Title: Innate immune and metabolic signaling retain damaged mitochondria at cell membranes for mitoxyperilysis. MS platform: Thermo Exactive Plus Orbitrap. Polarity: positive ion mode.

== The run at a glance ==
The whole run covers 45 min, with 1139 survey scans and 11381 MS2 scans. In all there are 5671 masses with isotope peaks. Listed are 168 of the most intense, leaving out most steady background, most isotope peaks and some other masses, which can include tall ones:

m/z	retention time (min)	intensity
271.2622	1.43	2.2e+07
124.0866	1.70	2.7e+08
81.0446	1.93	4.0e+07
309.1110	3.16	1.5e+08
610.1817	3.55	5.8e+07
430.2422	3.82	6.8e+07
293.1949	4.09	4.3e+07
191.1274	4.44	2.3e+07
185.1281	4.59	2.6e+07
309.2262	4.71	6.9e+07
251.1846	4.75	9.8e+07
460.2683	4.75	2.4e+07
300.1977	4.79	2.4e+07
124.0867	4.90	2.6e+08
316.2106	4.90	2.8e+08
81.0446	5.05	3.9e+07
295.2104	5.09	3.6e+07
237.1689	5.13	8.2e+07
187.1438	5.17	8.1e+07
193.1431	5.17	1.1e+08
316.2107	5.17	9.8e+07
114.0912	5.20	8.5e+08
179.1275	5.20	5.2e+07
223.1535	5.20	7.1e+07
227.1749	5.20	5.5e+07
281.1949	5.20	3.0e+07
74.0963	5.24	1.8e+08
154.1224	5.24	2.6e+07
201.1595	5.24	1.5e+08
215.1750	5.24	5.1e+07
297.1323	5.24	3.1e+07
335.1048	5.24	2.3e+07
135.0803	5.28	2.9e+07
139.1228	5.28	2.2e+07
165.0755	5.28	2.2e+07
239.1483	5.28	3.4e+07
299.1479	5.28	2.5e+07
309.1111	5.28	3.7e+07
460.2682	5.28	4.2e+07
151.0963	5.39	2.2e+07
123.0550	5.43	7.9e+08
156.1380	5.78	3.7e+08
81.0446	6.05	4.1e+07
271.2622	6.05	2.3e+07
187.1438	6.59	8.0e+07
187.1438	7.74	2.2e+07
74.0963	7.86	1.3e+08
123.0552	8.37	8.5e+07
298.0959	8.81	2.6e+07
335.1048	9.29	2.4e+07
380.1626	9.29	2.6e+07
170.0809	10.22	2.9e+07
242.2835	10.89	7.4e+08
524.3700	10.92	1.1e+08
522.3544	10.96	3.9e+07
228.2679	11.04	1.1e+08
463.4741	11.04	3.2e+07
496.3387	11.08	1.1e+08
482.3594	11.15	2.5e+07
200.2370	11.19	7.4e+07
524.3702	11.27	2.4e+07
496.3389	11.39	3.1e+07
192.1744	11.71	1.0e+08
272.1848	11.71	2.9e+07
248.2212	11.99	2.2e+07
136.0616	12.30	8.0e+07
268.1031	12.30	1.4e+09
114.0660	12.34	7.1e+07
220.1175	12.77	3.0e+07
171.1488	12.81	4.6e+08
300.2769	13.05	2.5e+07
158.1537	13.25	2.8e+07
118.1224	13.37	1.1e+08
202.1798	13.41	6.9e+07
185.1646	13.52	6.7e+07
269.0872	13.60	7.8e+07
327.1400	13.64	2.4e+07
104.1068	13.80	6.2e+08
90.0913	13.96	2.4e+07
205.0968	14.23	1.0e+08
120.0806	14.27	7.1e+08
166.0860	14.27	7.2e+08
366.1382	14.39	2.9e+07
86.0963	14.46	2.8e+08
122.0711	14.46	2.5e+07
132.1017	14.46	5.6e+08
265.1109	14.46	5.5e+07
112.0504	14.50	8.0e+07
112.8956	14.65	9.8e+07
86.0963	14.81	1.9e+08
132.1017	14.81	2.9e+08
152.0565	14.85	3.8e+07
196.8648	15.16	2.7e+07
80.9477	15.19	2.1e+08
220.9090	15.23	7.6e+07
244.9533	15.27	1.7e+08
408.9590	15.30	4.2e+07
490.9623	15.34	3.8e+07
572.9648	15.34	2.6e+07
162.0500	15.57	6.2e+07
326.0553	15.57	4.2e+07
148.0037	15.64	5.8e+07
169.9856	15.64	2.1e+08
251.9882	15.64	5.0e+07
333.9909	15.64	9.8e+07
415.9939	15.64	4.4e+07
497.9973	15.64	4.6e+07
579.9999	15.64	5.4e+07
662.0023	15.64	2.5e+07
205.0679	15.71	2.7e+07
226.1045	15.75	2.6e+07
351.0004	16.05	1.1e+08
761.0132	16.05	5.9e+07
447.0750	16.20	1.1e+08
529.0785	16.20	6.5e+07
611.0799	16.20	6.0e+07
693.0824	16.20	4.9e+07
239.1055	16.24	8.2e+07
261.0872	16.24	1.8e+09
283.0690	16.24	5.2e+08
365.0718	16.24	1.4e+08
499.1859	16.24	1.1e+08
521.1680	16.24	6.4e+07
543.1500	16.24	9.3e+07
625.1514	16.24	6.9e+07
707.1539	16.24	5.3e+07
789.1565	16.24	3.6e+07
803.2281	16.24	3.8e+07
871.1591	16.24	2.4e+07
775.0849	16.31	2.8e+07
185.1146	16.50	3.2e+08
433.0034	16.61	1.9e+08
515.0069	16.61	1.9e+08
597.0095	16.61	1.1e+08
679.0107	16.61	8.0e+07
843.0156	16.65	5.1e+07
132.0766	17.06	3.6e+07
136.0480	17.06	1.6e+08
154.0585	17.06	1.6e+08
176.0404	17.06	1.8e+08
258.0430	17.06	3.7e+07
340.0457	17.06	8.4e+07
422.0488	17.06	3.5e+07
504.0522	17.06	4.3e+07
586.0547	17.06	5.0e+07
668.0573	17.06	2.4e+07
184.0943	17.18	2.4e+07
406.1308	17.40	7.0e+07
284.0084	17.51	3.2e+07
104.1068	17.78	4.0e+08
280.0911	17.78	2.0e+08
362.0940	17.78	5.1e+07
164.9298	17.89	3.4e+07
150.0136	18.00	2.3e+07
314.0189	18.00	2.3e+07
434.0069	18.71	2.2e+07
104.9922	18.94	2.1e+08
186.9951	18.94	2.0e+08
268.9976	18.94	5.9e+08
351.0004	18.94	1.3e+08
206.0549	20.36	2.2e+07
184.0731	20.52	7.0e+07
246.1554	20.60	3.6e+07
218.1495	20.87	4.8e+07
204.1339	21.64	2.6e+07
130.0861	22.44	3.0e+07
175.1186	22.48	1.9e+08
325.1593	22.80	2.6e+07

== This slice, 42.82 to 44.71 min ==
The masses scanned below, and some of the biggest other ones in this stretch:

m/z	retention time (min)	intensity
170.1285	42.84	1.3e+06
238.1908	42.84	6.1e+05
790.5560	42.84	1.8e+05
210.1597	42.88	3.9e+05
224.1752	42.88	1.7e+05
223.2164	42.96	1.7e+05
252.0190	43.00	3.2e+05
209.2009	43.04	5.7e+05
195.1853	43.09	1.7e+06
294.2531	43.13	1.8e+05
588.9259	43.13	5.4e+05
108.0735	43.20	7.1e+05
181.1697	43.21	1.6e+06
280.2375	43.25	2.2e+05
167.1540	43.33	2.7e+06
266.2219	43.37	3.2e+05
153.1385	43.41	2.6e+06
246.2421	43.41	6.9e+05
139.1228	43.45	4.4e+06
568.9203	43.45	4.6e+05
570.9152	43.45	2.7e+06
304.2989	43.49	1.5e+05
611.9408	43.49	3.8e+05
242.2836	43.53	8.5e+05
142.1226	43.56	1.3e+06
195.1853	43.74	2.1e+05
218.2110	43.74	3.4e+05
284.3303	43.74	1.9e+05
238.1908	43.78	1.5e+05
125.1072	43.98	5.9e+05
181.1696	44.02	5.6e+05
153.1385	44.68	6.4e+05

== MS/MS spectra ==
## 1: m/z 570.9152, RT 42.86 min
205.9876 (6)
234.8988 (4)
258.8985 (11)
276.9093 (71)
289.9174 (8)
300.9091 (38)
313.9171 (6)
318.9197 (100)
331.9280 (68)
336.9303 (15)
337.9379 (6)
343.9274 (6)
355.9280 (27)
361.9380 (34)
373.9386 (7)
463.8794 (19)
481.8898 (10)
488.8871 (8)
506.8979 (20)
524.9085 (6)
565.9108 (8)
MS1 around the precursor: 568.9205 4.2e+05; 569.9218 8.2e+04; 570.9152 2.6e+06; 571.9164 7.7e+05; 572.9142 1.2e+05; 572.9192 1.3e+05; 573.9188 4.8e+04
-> Reads as inorganic or metal-containing ion. Estimated probability 0.80.

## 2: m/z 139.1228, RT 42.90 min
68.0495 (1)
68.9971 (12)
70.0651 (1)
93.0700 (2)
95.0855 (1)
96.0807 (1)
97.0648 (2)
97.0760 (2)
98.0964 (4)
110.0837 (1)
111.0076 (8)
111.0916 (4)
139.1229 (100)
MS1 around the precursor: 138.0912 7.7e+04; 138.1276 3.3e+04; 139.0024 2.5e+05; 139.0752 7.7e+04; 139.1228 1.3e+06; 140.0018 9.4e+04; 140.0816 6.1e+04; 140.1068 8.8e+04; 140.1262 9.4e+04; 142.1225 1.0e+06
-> Ion formula probably C8H15N2+.

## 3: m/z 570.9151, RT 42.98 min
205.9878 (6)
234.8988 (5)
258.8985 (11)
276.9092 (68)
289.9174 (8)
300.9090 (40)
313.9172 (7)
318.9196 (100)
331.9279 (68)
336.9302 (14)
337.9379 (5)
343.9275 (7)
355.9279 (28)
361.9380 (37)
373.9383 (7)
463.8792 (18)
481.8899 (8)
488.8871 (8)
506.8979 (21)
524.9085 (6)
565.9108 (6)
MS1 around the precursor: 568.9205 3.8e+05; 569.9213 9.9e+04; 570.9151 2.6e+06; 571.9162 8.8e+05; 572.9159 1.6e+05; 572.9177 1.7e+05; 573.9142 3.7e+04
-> Reads as inorganic or metal-containing ion. Estimated probability 0.80.

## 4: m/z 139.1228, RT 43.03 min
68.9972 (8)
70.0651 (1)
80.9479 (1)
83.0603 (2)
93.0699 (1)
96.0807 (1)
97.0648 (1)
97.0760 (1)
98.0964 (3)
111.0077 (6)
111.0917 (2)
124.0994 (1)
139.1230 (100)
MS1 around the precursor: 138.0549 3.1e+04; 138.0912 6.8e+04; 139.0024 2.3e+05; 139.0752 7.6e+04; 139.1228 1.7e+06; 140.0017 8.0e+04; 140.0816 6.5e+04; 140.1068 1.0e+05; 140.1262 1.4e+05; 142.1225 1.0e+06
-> Ion formula probably C8H15N2+.

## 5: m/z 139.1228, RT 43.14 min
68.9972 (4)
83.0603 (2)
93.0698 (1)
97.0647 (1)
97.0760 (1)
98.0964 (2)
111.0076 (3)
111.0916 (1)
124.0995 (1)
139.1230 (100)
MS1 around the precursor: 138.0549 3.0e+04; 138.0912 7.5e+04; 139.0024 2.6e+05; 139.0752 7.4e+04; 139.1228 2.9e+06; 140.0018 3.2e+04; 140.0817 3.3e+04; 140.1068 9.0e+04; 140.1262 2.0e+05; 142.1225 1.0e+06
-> Ion formula probably C8H15N2+. Estimated probability 0.66.
Peak formulas, by exact mass: 83.0603: C4H7N2+ (loss of C4H8) | 93.0698: C7H9+ (loss of CH6N2) | 97.0760: C5H9N2+ (loss of C3H6) | 98.0964: C6H12N+ (loss of C2H3N) | 111.0916: C6H11N2+ (loss of C2H4) | 139.1230: precursor

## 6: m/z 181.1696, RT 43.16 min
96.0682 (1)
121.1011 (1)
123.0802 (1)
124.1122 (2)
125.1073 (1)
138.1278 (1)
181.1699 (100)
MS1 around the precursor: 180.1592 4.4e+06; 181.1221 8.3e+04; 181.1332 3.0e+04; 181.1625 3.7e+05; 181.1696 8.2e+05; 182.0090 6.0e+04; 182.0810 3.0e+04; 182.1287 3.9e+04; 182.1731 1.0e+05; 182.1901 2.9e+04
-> Ion formula C11H21N2+; adduct and structure open. Estimated probability 0.93.
Peak formulas, by exact mass: 121.1011: C9H13+ (loss of C2H8N2) | 124.1122: C8H14N+ (loss of C3H7N) | 125.1073: C7H13N2+ (loss of C4H8) | 138.1278: C9H16N+ (loss of C2H5N) | 181.1699: precursor

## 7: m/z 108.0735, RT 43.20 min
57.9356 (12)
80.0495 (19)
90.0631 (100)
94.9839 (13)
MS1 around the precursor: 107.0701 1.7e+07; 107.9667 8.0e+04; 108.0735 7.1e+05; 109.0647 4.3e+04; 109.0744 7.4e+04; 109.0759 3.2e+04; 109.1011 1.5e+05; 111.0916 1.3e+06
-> Ion formula probably C4H11O3+. The selected precursor is its M+1 isotope peak.

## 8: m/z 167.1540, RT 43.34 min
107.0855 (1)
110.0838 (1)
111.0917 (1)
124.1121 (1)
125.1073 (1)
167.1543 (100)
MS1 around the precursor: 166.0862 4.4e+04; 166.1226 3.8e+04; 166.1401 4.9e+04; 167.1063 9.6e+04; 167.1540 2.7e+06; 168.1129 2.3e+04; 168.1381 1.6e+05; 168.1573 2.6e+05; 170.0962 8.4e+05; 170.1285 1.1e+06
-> Ion formula C10H19N2+; adduct and structure open. Estimated probability 0.98.
Peak formulas, by exact mass: 107.0855: C8H11+ (loss of C2H8N2) | 111.0917: C6H11N2+ (loss of C4H8) | 124.1121: C8H14N+ (loss of C2H5N) | 125.1073: C7H13N2+ (loss of C3H6) | 167.1543: precursor

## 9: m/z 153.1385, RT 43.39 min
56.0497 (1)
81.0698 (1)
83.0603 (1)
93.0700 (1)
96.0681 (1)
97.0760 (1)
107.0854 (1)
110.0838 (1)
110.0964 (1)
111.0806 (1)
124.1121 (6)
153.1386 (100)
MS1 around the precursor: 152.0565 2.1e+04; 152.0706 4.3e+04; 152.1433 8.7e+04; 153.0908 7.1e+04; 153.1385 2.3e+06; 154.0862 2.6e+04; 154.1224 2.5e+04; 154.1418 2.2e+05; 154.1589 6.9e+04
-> Ion formula C9H17N2+; adduct and structure open. Estimated probability 0.98.
Peak formulas, by exact mass: 56.0497: C3H6N+ (loss of C6H11N) | 81.0698: C6H9+ (loss of C3H8N2) | 83.0603: C4H7N2+ (loss of C5H10) | 93.0700: C7H9+ (loss of C2H8N2) | 97.0760: C5H9N2+ (loss of C4H8) | 107.0854: C8H11+ (loss of CH6N2) | 110.0964: C7H12N+ (loss of C2H5N) | 124.1121: C8H14N+ (loss of CH3N) | 153.1386: precursor

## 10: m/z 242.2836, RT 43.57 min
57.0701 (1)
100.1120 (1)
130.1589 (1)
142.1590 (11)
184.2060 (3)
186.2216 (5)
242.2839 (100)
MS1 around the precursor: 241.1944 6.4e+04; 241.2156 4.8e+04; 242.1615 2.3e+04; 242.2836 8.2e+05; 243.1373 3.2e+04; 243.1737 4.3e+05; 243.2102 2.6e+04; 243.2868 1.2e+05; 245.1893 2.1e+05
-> Level 2: Tetrabutylammonium | C16H36N | [M]+ | CCCC[N+](CCCC)(CCCC)CCCC. (Organic nitrogen compounds > Organonitrogen compounds).
Peak formulas, by exact mass: 100.1120: C6H14N+ | 130.1589: C8H20N+ | 142.1590: C9H20N+ | 184.2060: C12H26N+ (loss of C4H10) | 186.2216: C12H28N+ (loss of C4H8) | 242.2839: precursor

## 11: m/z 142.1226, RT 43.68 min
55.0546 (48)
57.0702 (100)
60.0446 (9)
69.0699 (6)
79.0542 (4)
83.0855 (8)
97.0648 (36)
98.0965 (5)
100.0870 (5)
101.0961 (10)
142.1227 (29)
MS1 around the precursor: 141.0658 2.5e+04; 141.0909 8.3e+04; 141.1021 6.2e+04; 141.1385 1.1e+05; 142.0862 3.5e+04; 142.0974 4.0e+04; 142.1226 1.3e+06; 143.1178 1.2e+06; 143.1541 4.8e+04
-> Ion formula C8H16NO+; adduct and structure open. Estimated probability 0.96.
Peak formulas, by exact mass: 55.0546: C4H7+ (loss of C4H9NO) | 57.0702: C4H9+ (loss of C4H7NO) | 60.0446: C2H6NO+ (loss of C6H10) | 69.0699: C5H9+ (loss of C3H7NO) | 79.0542: C6H7+ | 83.0855: C6H11+ (loss of C2H5NO) | 97.0648: C6H9O+ (loss of C2H7N) | 98.0965: C6H12N+ (loss of C2H4O) | 101.0961: C6H13O+ (loss of C2H3N) | 142.1227: precursor

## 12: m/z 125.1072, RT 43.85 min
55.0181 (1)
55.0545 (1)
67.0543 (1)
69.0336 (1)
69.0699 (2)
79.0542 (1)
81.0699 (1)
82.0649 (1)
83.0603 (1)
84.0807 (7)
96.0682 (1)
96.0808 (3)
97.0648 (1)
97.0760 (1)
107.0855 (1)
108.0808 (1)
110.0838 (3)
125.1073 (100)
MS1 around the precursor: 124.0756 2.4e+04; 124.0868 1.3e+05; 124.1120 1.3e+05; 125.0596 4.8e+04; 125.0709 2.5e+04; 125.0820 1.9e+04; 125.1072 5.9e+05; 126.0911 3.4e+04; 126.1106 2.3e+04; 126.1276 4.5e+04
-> Ion formula C7H13N2+; adduct and structure open. Estimated probability 0.98.
Peak formulas, by exact mass: 55.0545: C4H7+ (loss of C3H6N2) | 67.0543: C5H7+ (loss of C2H6N2) | 69.0699: C5H9+ (loss of C2H4N2) | 79.0542: C6H7+ (loss of CH6N2) | 81.0699: C6H9+ (loss of CH4N2) | 82.0649: C5H8N+ (loss of C2H5N) | 83.0603: C4H7N2+ (loss of C3H6) | 84.0807: C5H10N+ (loss of C2H3N) | 96.0808: C6H10N+ (loss of CH3N) | 97.0760: C5H9N2+ (loss of C2H4) | 108.0808: C7H10N+ (loss of NH3) | 125.1073: precursor

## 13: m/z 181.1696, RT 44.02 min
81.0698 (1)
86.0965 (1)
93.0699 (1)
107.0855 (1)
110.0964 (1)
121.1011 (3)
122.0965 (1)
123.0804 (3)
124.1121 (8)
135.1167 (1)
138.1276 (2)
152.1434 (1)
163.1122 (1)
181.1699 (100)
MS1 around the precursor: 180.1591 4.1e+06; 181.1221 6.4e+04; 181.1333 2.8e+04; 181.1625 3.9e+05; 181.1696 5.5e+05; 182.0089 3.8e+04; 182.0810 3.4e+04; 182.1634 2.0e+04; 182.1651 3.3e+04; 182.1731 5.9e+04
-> Ion formula C11H21N2+; adduct and structure open. Estimated probability 0.93.
Peak formulas, by exact mass: 81.0698: C6H9+ | 86.0965: C5H12N+ (loss of C6H9N) | 93.0699: C7H9+ (loss of C4H12N2) | 107.0855: C8H11+ (loss of C3H10N2) | 110.0964: C7H12N+ (loss of C4H9N) | 121.1011: C9H13+ (loss of C2H8N2) | 122.0965: C8H12N+ (loss of C3H9N) | 124.1121: C8H14N+ (loss of C3H7N) | 135.1167: C10H15+ (loss of CH6N2) | 138.1276: C9H16N+ (loss of C2H5N) | 152.1434: C10H18N+ (loss of CH3N) | 181.1699: precursor

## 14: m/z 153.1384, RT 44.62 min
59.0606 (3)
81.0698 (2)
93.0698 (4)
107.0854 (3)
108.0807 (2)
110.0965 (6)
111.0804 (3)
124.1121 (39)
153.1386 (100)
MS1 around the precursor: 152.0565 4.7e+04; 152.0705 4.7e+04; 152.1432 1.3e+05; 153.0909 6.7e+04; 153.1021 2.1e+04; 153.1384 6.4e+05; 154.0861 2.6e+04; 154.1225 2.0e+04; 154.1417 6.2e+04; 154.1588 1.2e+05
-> Ion formula C9H17N2+; adduct and structure open. Estimated probability 0.98.
Peak formulas, by exact mass: 59.0606: C2H7N2+ (loss of C7H10) | 81.0698: C6H9+ (loss of C3H8N2) | 93.0698: C7H9+ (loss of C2H8N2) | 107.0854: C8H11+ (loss of CH6N2) | 108.0807: C7H10N+ (loss of C2H7N) | 110.0965: C7H12N+ (loss of C2H5N) | 124.1121: C8H14N+ (loss of CH3N) | 153.1386: precursor

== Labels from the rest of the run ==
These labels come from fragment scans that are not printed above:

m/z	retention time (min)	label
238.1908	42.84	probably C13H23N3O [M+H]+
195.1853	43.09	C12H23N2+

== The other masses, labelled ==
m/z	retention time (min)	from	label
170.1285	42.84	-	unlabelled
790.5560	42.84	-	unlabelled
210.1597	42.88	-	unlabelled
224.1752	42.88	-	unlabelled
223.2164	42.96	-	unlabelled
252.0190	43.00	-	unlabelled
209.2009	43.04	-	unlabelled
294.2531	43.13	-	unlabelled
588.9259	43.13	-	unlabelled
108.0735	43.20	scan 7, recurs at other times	perhaps an isotope peak of C4H11O3+ (perhaps background, or a peak's tail)
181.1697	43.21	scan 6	C11H21N2+
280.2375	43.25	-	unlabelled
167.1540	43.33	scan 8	C10H19N2+
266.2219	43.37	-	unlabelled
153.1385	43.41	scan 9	C9H17N2+
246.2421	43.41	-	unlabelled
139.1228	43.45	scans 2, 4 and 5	tentatively C8H15N2+
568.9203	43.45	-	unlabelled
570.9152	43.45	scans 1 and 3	probably an inorganic or metal-containing ion
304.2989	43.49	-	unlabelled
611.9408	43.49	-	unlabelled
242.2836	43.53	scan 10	putatively Tetrabutylammonium, C16H36N [M]+, usually a lab contaminant
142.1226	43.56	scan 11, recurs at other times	C8H16NO+ (perhaps background, or a peak's tail)
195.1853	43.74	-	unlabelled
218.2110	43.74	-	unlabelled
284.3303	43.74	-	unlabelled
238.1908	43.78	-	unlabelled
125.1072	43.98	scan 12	C7H13N2+
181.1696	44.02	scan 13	C11H21N2+
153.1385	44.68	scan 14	C9H17N2+